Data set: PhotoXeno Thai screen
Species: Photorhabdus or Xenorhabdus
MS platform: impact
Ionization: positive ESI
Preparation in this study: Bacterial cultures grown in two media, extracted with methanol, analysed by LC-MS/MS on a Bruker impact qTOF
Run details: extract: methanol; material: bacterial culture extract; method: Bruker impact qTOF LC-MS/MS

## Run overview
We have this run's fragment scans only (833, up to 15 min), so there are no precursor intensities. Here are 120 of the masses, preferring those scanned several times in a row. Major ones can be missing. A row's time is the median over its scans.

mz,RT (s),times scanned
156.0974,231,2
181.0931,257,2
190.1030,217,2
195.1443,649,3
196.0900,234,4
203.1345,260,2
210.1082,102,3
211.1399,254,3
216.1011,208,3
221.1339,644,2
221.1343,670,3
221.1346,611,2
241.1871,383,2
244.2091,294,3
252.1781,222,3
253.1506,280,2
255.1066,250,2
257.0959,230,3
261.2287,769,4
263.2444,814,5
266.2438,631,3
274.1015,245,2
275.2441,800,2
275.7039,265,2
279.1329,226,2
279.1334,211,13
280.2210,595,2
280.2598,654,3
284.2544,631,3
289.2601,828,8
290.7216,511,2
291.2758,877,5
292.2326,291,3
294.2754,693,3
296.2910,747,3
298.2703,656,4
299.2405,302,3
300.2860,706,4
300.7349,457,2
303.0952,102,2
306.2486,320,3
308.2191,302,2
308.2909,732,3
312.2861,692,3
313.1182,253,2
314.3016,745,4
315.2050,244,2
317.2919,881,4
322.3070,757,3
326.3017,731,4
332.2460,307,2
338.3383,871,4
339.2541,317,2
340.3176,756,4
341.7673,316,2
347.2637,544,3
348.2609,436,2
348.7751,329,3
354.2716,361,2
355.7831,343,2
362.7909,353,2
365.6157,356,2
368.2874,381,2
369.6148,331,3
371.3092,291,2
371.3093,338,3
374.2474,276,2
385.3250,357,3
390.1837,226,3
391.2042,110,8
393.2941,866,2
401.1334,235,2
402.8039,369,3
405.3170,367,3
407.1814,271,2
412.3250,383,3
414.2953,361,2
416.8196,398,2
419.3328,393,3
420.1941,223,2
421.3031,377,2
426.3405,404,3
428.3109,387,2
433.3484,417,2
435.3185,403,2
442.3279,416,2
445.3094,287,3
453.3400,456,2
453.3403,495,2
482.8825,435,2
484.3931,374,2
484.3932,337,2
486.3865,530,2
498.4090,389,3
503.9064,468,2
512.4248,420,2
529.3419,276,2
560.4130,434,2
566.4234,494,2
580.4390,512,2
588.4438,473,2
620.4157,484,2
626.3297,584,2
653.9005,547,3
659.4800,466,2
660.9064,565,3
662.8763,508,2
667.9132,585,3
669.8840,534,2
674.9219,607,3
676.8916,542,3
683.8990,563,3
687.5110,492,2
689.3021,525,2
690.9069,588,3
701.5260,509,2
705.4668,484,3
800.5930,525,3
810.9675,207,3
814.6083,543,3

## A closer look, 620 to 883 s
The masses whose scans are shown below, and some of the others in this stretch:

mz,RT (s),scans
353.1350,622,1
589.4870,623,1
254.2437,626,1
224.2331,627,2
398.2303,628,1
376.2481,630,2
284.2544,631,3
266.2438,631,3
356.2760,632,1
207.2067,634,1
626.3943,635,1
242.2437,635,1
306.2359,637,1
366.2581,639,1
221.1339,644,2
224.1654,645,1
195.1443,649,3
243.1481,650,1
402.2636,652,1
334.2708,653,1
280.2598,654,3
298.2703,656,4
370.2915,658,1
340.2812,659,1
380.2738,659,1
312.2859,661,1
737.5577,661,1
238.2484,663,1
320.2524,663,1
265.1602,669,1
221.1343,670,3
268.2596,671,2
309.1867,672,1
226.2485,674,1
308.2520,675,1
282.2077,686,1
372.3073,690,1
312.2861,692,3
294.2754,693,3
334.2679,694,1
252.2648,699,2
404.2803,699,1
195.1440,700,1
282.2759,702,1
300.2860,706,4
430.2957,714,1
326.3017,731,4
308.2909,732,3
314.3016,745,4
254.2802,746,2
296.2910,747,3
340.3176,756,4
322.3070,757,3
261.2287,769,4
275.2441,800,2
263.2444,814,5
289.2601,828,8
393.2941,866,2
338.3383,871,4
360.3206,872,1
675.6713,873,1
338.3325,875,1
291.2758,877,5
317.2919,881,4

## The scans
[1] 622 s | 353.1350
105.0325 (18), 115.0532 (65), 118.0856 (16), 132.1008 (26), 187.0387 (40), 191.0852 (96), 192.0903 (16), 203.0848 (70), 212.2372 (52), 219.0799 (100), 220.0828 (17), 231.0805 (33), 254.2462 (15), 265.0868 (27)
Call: C21H21O5+; most likely C21H20O5 as [M+H]+. No structure assigned.
Annotated peaks: 265.0868: C17H13O3+ (loss of C4H8O2); 231.0805: C17H11O+; 219.0799: C16H11O+; 203.0848: C16H11+; 191.0852: C15H11+; 187.0387: C11H7O3+; 115.0532: C9H7+; 105.0325: C7H5O+

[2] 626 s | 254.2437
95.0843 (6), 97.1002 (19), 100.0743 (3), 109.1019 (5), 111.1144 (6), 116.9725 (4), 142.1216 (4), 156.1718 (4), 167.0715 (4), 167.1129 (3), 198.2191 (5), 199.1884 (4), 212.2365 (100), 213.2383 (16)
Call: Tentative composition C16H32NO+.
Annotated peaks: 212.2365: C14H30N+ (loss of C2H2O); 198.2191: C13H28N+ (loss of C3H4O); 142.1216: C8H16NO+; 111.1144: C8H15+; 109.1019: C8H13+; 97.1002: C7H13+; 95.0843: C7H11+

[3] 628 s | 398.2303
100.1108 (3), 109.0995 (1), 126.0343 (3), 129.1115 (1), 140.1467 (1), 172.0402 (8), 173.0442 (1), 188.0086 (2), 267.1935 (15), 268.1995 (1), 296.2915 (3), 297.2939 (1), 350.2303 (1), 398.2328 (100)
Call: C19H37NNaO4S+; most likely C19H37NO4S as [M+Na]+. No structure assigned. Class: Carboxylic acids and derivatives.
Chance of each structure for C19H37NO4S [M+Na]+: 3-hydroxytetradecanoyl methionine, CCCCCCCCCCCC(O)CC(=O)NC(CCSC)C(=O)O (in silico) (0.21); not listed (0.79)
Annotated peaks: 398.2328: C19H37NNaO4S+ precursor; 350.2303: C18H33NNaO4+ (loss of CH4S); 100.1108: C6H14N+

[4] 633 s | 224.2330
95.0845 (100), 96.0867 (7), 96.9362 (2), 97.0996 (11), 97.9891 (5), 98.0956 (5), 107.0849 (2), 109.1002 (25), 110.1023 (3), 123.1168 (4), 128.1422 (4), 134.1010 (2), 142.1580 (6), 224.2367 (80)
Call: Tentative composition C15H30N+.
Annotated peaks: 224.2367: C15H30N+ precursor; 142.1580: C9H20N+ (loss of C6H10); 109.1002: C8H13+; 98.0956: C6H12N+; 97.0996: C7H13+; 95.0845: C7H11+

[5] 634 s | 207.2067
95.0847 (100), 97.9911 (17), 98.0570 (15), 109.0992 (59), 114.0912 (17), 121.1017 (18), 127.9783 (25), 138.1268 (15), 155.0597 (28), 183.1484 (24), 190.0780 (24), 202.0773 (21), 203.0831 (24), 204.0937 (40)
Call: No formula scored well. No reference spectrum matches.

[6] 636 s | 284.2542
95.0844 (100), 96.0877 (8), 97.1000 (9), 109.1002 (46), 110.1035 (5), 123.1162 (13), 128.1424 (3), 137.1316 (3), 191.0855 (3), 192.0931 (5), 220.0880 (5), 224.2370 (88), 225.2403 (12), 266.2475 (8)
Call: Candidate ion formulas, none certain: C17H34NO2+, score 0.72. Top candidate: [M+H]+ of C17H33NO2. If C17H34NO2+: assigned product ions: 266.2475 C17H32NO+, 224.2370 C15H30N+, 123.1162 C9H15+, 109.1002 C8H13+, 97.1000 C7H13+, 95.0844 C7H11+. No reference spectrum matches.

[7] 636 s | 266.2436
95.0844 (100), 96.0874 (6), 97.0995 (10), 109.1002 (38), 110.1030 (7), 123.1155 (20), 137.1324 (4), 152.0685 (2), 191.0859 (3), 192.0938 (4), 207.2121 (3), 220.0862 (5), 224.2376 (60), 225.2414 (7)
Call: Tentative composition C17H32NO+. This scan alone may not settle the call.
Annotated peaks: 224.2376: C15H30N+ (loss of C2H2O); 123.1155: C9H15+; 109.1002: C8H13+; 97.0995: C7H13+; 95.0844: C7H11+

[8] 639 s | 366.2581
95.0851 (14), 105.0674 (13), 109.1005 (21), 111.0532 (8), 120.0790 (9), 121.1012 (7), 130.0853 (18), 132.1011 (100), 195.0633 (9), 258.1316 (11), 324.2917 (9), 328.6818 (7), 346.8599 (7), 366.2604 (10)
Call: Tentative composition C19H37NNaO4+. This ion alone may not settle the call.
Annotated peaks: 366.2604: C19H37NNaO4+ precursor; 132.1011: C6H14NO2+; 130.0853: C6H12NO2+; 121.1012: C9H13+; 109.1005: C8H13+; 95.0851: C7H11+

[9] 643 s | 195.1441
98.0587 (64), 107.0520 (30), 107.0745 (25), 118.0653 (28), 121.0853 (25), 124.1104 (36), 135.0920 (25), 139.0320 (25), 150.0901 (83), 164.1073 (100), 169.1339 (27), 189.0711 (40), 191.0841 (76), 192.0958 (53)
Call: No formula scored well. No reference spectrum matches.

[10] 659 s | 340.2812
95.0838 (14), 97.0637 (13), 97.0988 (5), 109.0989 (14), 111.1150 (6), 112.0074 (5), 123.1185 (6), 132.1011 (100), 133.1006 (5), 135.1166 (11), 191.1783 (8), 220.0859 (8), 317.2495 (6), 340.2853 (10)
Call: Tentatively the lipid FA 14:1 amide of leucine (C20H37NO3, [M+H]+).
Annotated peaks: 340.2853: C20H38NO3+ precursor; 191.1783: C14H23+; 135.1166: C10H15+; 133.1006: C10H13+; 132.1011: C6H14NO2+; 111.1150: C8H15+; 109.0989: C8H13+; 97.0988: C7H13+; 97.0637: C6H9O+; 95.0838: C7H11+

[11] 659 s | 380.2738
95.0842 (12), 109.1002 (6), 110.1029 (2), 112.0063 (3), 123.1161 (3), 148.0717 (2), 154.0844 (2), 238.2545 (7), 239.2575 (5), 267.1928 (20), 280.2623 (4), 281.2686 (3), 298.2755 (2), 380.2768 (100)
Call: Tentative composition C20H39NNaO4+. This ion alone may not settle the call.
Annotated peaks: 380.2768: C20H39NNaO4+ precursor; 298.2755: C18H36NO2+ (loss of C2H3NaO2); 148.0717: C7H11NNaO+; 123.1161: C9H15+; 109.1002: C8H13+

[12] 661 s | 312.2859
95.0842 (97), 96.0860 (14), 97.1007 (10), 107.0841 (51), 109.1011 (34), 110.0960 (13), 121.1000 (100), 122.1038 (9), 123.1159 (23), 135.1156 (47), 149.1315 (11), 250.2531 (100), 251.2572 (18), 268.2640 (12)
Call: Tentative composition C19H38NO2+.
Annotated peaks: 268.2640: C17H34NO+ (loss of C2H4O); 250.2531: C17H32N+ (loss of C2H6O2); 149.1315: C11H17+; 135.1156: C10H15+; 123.1159: C9H15+; 121.1000: C9H13+; 110.0960: C7H12N+; 109.1011: C8H13+; 107.0841: C8H11+; 97.1007: C7H13+; 95.0842: C7H11+

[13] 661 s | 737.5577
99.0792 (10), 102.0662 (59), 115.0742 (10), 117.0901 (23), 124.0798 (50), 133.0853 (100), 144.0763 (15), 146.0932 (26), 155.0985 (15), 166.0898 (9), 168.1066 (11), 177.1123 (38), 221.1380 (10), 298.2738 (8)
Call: Tentative composition C40H78N2NaO8+. This ion alone may not settle the call.
Annotated peaks: 298.2738: C18H36NO2+; 146.0932: C8H13NNa+; 144.0763: C8H11NNa+; 117.0901: C6H13O2+; 115.0742: C6H11O2+; 99.0792: C6H11O+

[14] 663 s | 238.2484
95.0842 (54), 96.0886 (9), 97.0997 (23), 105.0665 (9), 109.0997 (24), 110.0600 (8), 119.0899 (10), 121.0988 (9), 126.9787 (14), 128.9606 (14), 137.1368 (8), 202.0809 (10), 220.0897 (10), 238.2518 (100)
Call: No formula scored well. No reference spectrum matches.

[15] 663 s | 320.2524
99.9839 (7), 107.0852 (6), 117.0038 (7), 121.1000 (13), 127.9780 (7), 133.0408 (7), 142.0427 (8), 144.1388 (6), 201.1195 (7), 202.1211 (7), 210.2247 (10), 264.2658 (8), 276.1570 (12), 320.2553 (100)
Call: Tentative composition C20H34NO2+. This scan alone may not settle the call.

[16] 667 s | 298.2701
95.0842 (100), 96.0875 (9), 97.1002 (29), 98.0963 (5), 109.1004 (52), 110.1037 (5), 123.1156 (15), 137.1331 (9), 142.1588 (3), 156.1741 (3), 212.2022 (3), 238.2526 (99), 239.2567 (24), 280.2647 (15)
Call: C18H36NO2+; most likely C18H35NO2 as [M+H]+. No structure assigned.
Chance of each structure for C18H35NO2 [M+H]+: CC(=O)NCCCCCCCC=CCCCCCCCO (in silico) (0.12); C=CCCCCCCCCCCCC(O)C(C)NC(C)=O (in silico) (0.03); not listed (0.85)
Annotated peaks: 280.2647: C18H34NO+ (loss of H2O); 238.2526: C16H32N+ (loss of C2H4O2); 137.1331: C10H17+; 123.1156: C9H15+; 109.1004: C8H13+; 98.0963: C6H12N+; 97.1002: C7H13+; 95.0842: C7H11+

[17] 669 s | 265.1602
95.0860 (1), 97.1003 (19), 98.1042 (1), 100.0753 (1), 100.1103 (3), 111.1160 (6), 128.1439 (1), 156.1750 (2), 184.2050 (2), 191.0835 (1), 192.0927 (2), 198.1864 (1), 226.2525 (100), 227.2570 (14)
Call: Fragments with one fitting formula: 111.1160 C8H15+, 97.1003 C7H13+. No formula scored well. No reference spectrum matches.

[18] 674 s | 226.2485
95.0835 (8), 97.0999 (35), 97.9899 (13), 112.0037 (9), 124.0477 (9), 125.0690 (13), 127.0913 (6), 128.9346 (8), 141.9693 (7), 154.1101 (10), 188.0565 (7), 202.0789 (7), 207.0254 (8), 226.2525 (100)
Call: Composition C15H32N+; not identified further. Possibly formed in the source.

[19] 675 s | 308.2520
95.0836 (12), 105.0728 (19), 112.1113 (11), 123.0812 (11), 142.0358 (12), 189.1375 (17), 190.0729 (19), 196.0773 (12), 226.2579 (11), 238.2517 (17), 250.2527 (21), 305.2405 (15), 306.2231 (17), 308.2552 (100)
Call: Tentative composition C17H35NNaO2+. This ion alone may not settle the call.

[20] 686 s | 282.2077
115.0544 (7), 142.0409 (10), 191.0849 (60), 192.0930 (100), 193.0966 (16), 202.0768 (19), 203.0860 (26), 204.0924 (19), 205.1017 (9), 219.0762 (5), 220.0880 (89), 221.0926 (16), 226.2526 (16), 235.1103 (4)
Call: Likely calcium adduct ion: CaC15H32NO+.

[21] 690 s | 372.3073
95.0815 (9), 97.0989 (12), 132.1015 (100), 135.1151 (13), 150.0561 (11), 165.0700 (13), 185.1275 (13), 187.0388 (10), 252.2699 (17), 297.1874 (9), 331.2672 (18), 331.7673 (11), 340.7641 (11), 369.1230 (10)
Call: Tentative composition C21H42NO4+.
Annotated peaks: 252.2699: C17H34N+; 135.1151: C10H15+; 132.1015: C6H14NO2+; 97.0989: C7H13+

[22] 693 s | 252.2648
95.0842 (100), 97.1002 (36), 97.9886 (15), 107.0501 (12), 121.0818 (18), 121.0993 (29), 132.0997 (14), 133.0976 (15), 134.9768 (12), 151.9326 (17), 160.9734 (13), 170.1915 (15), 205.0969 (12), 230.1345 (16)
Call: Fragments with one fitting formula: 97.1002 C7H13+. Candidate ion formulas, none certain: C17H34N+, score 0.25. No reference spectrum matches.

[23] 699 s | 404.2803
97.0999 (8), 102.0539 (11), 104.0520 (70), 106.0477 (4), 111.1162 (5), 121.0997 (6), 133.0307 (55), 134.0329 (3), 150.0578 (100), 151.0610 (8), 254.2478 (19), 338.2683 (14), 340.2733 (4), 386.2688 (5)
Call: C21H42NO4S+; most likely C21H41NO4S as [M+H]+. No structure assigned. Class: Carboxylic acids and derivatives.
Annotated peaks: 386.2688: C21H40NO3S+ (loss of H2O); 338.2683: C20H36NO3+; 254.2478: C16H32NO+; 150.0578: C5H12NO2S+; 133.0307: C5H9O2S+; 121.0997: C9H13+; 111.1162: C8H15+; 104.0520: C4H10NS+; 102.0539: C4H8NO2+; 97.0999: C7H13+

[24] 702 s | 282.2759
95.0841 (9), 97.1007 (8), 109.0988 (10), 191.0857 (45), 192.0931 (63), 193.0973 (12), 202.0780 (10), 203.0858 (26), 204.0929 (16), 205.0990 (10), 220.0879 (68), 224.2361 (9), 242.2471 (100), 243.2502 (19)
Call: Tentative composition C18H36NO+. This scan alone may not settle the call. Much of the strong signal is not assigned to this ion.

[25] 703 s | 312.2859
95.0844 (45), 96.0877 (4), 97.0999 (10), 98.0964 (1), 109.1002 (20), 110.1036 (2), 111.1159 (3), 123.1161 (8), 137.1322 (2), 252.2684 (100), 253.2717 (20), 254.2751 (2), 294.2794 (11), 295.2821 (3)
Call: Tentative composition C19H38NO2+. This scan alone may not settle the call.
Annotated peaks: 294.2794: C19H36NO+ (loss of H2O); 252.2684: C17H34N+ (loss of C2H4O2); 123.1161: C9H15+; 109.1002: C8H13+; 97.0999: C7H13+; 95.0844: C7H11+

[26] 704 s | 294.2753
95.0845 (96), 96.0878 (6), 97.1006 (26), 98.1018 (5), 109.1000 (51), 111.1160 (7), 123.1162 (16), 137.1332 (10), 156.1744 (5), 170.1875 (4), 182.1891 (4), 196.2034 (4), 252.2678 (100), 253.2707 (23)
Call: Candidate ion formulas, none certain: C19H36NO+, score 0.55. Top candidate: [M+H]+ of C19H35NO. If C19H36NO+: fragments: 252.2678 C17H34N+, 196.2034 C13H26N+, 156.1744 C10H22N+, 137.1332 C10H17+, 123.1162 C9H15+, 111.1160 C8H15+, 109.1000 C8H13+, 97.1006 C7H13+, 95.0845 C7H11+. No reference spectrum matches.

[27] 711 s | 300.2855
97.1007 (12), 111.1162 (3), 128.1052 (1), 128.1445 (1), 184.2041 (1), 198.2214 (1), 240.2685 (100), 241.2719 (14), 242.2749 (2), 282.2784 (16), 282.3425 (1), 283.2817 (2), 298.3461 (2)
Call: Tentative composition C18H38NO2+. This scan alone may not settle the call.
Annotated peaks: 282.2784: C18H36NO+ (loss of H2O); 240.2685: C16H34N+ (loss of C2H4O2); 97.1007: C7H13+

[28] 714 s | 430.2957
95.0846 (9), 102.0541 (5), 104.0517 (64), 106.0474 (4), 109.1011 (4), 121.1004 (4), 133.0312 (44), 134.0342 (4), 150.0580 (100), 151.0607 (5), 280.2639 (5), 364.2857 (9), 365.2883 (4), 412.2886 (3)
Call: Level 3: related to FA 18:2 amide of methionine, with +H2O (+18.0106 Da). 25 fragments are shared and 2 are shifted. Ion formula C23H44NO4S+. Suggests water added: a hydrated form, or a less dehydrated ion of the same compound.
Annotated peaks: 412.2886: C23H42NO3S+ (loss of H2O); 150.0580: C5H12NO2S+; 133.0312: C5H9O2S+; 121.1004: C9H13+; 109.1011: C8H13+; 106.0474: C3H8NO3+; 104.0517: C4H10NS+; 102.0541: C4H8NO2+; 95.0846: C7H11+

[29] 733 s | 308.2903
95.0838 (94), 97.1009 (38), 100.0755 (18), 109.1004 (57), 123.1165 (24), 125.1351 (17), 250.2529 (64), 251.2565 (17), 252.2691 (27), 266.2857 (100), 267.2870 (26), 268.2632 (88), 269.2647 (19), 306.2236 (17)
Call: Tentative composition C20H38NO+. This ion alone may not settle the call.
Annotated peaks: 268.2632: C17H34NO+ (loss of C3H4); 266.2857: C18H36N+ (loss of C2H2O); 252.2691: C17H34N+ (loss of C3H4O); 250.2529: C17H32N+ (loss of C3H6O); 123.1165: C9H15+; 109.1004: C8H13+; 100.0755: C5H10NO+; 97.1009: C7H13+; 95.0838: C7H11+

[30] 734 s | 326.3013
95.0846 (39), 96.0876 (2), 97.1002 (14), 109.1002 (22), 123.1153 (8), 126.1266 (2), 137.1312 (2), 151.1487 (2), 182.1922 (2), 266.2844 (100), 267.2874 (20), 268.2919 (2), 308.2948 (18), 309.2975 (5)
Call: Tentative composition C20H40NO2+.
Annotated peaks: 308.2948: C20H38NO+ (loss of H2O); 266.2844: C18H36N+ (loss of C2H4O2); 123.1153: C9H15+; 109.1002: C8H13+; 97.1002: C7H13+; 95.0846: C7H11+

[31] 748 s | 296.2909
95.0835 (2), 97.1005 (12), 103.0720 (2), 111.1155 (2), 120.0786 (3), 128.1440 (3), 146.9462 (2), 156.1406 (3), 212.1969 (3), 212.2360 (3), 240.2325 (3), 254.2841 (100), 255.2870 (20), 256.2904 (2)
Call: Fragments with one fitting formula: 97.1005 C7H13+. Candidate ion formulas, none certain: C19H38NO+, score 0.46. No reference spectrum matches.

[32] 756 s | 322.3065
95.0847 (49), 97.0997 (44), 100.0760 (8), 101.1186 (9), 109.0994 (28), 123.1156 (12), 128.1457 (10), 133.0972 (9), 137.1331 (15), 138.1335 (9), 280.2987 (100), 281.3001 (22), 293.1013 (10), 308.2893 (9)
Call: Composition C21H40NO+; not identified further.
Annotated peaks: 280.2987: C19H38N+ (loss of C2H2O); 137.1331: C10H17+; 123.1156: C9H15+; 109.0994: C8H13+; 100.0760: C5H10NO+; 97.0997: C7H13+; 95.0847: C7H11+

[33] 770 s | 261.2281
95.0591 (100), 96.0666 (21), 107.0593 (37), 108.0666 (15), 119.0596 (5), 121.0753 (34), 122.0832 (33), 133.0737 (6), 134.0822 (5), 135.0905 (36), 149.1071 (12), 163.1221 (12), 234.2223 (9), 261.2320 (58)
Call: Candidate ion formulas, none certain: C17H29N2+, score 0.20. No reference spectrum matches.

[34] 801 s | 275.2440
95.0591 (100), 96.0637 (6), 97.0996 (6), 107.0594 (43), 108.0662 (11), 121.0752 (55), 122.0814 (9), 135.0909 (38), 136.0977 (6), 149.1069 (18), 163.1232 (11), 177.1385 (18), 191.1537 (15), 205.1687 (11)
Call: Fragments with one fitting formula: 97.0996 C7H13+. Candidate ion formulas, none certain: C18H31N2+, score 0.26. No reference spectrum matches.

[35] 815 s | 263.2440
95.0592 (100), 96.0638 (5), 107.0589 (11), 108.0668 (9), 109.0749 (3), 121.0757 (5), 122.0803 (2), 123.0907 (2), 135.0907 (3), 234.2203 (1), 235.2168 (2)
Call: Tentative composition C17H31N2+. This scan alone may not settle the call.
Annotated peaks: 121.0757: C7H9N2+; 107.0589: C6H7N2+; 95.0592: C5H7N2+

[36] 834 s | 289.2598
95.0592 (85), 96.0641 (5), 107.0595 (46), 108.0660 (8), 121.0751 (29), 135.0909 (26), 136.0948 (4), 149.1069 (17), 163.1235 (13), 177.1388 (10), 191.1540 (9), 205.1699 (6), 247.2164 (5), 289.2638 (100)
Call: Candidate ion formulas, none certain: C19H33N2+, score 0.64. Top candidate: [M+H]+ of C19H32N2. If C19H33N2+: fragment formulas: 247.2164 C16H27N2+, 205.1699 C13H21N2+, 191.1540 C12H19N2+, 177.1388 C11H17N2+, 163.1235 C10H15N2+, 149.1069 C9H13N2+, 135.0909 C8H11N2+, 121.0751 C7H9N2+, 107.0595 C6H7N2+, 95.0592 C5H7N2+. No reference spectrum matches.

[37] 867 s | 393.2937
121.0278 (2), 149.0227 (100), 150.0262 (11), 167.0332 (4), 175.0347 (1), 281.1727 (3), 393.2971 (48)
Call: C22H42NaO4+; most likely C22H42O4 as [M+Na]+. No structure assigned.

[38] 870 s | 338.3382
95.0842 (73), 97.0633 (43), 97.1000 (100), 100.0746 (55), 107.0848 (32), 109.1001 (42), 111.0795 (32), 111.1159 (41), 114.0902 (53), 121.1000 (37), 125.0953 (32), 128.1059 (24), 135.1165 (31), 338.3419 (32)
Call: Composition C22H44NO+; not identified further.
Annotated peaks: 338.3419: C22H44NO+ precursor; 135.1165: C10H15+; 128.1059: C7H14NO+; 125.0953: C8H13O+; 121.1000: C9H13+; 114.0902: C6H12NO+; 111.1159: C8H15+; 111.0795: C7H11O+; 109.1001: C8H13+; 107.0848: C8H11+; 100.0746: C5H10NO+; 97.1000: C7H13+; 97.0633: C6H9O+; 95.0842: C7H11+

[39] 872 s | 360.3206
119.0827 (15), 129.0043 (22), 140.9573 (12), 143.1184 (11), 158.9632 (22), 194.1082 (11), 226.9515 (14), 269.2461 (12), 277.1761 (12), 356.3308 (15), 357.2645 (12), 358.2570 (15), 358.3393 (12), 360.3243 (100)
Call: Tentative composition C22H43NNaO+. This ion alone may not settle the call. Much of the strong signal is not assigned to this ion.

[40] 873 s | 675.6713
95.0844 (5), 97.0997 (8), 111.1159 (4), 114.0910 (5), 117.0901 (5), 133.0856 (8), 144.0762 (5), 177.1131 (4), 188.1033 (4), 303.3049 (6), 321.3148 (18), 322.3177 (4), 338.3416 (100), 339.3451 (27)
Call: Composition C44H87N2O2+; not identified further. Class: Fatty Acyls.
Annotated peaks: 338.3416: C22H44NO+; 321.3148: C22H41O+; 303.3049: C22H39+; 117.0901: C6H13O2+; 114.0910: C6H12NO+; 97.0997: C7H13+; 95.0844: C7H11+

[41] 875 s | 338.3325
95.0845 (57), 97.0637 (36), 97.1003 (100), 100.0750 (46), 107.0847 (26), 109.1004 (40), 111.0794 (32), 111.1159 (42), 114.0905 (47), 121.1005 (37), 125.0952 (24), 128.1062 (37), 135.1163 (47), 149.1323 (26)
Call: Fragments with one fitting formula: 111.1159 C8H15+, 97.1003 C7H13+. No formula scored well. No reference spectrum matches.

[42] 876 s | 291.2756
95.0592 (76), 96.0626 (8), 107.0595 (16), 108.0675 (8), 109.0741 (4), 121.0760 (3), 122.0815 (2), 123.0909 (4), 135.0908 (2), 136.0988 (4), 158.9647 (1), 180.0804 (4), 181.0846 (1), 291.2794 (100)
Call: Candidate ion formulas, none certain: C19H35N2+, score 0.51. Top candidate: [M+H]+ of C19H34N2. If C19H35N2+: peaks explained: 123.0909 C7H11N2+, 109.0741 C6H9N2+, 107.0595 C6H7N2+, 95.0592 C5H7N2+. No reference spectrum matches.

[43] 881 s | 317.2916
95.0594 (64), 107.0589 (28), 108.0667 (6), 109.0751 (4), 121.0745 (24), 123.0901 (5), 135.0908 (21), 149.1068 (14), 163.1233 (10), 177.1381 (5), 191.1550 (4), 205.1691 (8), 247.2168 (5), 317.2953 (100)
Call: Tentative composition C21H37N2+.
Annotated peaks: 317.2953: C21H37N2+ precursor; 247.2168: C16H27N2+ (loss of C5H10); 205.1691: C13H21N2+; 191.1550: C12H19N2+; 177.1381: C11H17N2+; 163.1233: C10H15N2+; 149.1068: C9H13N2+; 135.0908: C8H11N2+; 123.0901: C7H11N2+; 121.0745: C7H9N2+; 109.0751: C6H9N2+; 107.0589: C6H7N2+; 95.0594: C5H7N2+

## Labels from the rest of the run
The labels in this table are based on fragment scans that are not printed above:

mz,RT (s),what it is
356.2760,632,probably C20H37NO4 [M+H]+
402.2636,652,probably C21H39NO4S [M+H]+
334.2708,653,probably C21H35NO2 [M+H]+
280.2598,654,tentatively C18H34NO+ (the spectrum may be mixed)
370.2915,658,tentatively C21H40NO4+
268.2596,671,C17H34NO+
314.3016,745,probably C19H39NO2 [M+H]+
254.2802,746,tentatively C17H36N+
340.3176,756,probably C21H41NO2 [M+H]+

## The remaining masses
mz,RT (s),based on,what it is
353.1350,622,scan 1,probably C21H20O5 [M+H]+
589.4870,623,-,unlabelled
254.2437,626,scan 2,tentatively C16H32NO+
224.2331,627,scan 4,tentatively C15H30N+
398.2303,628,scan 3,probably C19H37NO4S [M+Na]+
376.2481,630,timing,probably [M+H]+ of the molecule that gives 398.2303 (C19H37NO4S)
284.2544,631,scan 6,unlabelled
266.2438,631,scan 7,tentatively C17H32NO+
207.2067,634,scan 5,unlabelled
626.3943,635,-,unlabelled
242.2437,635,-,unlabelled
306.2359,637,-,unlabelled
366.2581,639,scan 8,tentatively C19H37NNaO4+
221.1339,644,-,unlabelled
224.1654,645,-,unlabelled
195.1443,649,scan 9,unlabelled
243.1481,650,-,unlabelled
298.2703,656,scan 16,probably C18H35NO2 [M+H]+
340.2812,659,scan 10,"tentatively FA 14:1 amide of leucine, C20H37NO3 [M+H]+"
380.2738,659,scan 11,tentatively C20H39NNaO4+
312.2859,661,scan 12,tentatively C19H38NO2+
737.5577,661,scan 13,tentatively C40H78N2NaO8+
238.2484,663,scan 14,unlabelled
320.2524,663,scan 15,tentatively C20H34NO2+
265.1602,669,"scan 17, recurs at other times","unlabelled (perhaps background, or a peak's tail)"
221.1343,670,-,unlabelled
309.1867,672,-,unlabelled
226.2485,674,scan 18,probably C15H32N+
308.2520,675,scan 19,tentatively C17H35NNaO2+
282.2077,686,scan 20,probably a calcium adduct ion
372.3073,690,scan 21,tentatively C21H42NO4+
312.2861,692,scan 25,tentatively C19H38NO2+
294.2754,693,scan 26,unlabelled
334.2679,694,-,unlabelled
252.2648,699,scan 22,unlabelled
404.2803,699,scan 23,probably C21H41NO4S [M+H]+
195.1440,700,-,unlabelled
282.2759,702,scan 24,tentatively C18H36NO+ (the spectrum may be mixed)
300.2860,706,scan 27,tentatively C18H38NO2+
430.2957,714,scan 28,C23H44NO4S+
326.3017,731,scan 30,tentatively C20H40NO2+
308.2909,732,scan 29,tentatively C20H38NO+
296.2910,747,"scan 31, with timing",probably [M+H-H2O]+ of the molecule that gives 314.3016 (C19H39NO2)
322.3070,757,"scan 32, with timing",probably [M+H-H2O]+ of the molecule that gives 340.3176 (C21H41NO2)
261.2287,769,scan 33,unlabelled
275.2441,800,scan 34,unlabelled
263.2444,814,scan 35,tentatively C17H31N2+
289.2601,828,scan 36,unlabelled
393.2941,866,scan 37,probably C22H42O4 [M+Na]+
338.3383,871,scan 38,C22H44NO+
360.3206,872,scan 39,tentatively C22H43NNaO+ (the spectrum may be mixed)
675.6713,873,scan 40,C44H87N2O2+
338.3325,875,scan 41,unlabelled
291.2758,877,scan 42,unlabelled
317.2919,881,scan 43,tentatively C21H37N2+

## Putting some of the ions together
- At 628 s, 2 masses probably come from one molecule, C19H37NO4S: 398.2303 [M+Na]+ and 376.2481 [M+H]+.
- At 745 s, 2 masses probably come from one molecule, C19H39NO2: 314.3016 [M+H]+ and 296.2910 [M+H-H2O]+.
- At 756 s, 2 masses probably come from one molecule, C21H41NO2: 340.3176 [M+H]+ and 322.3070 [M+H-H2O]+.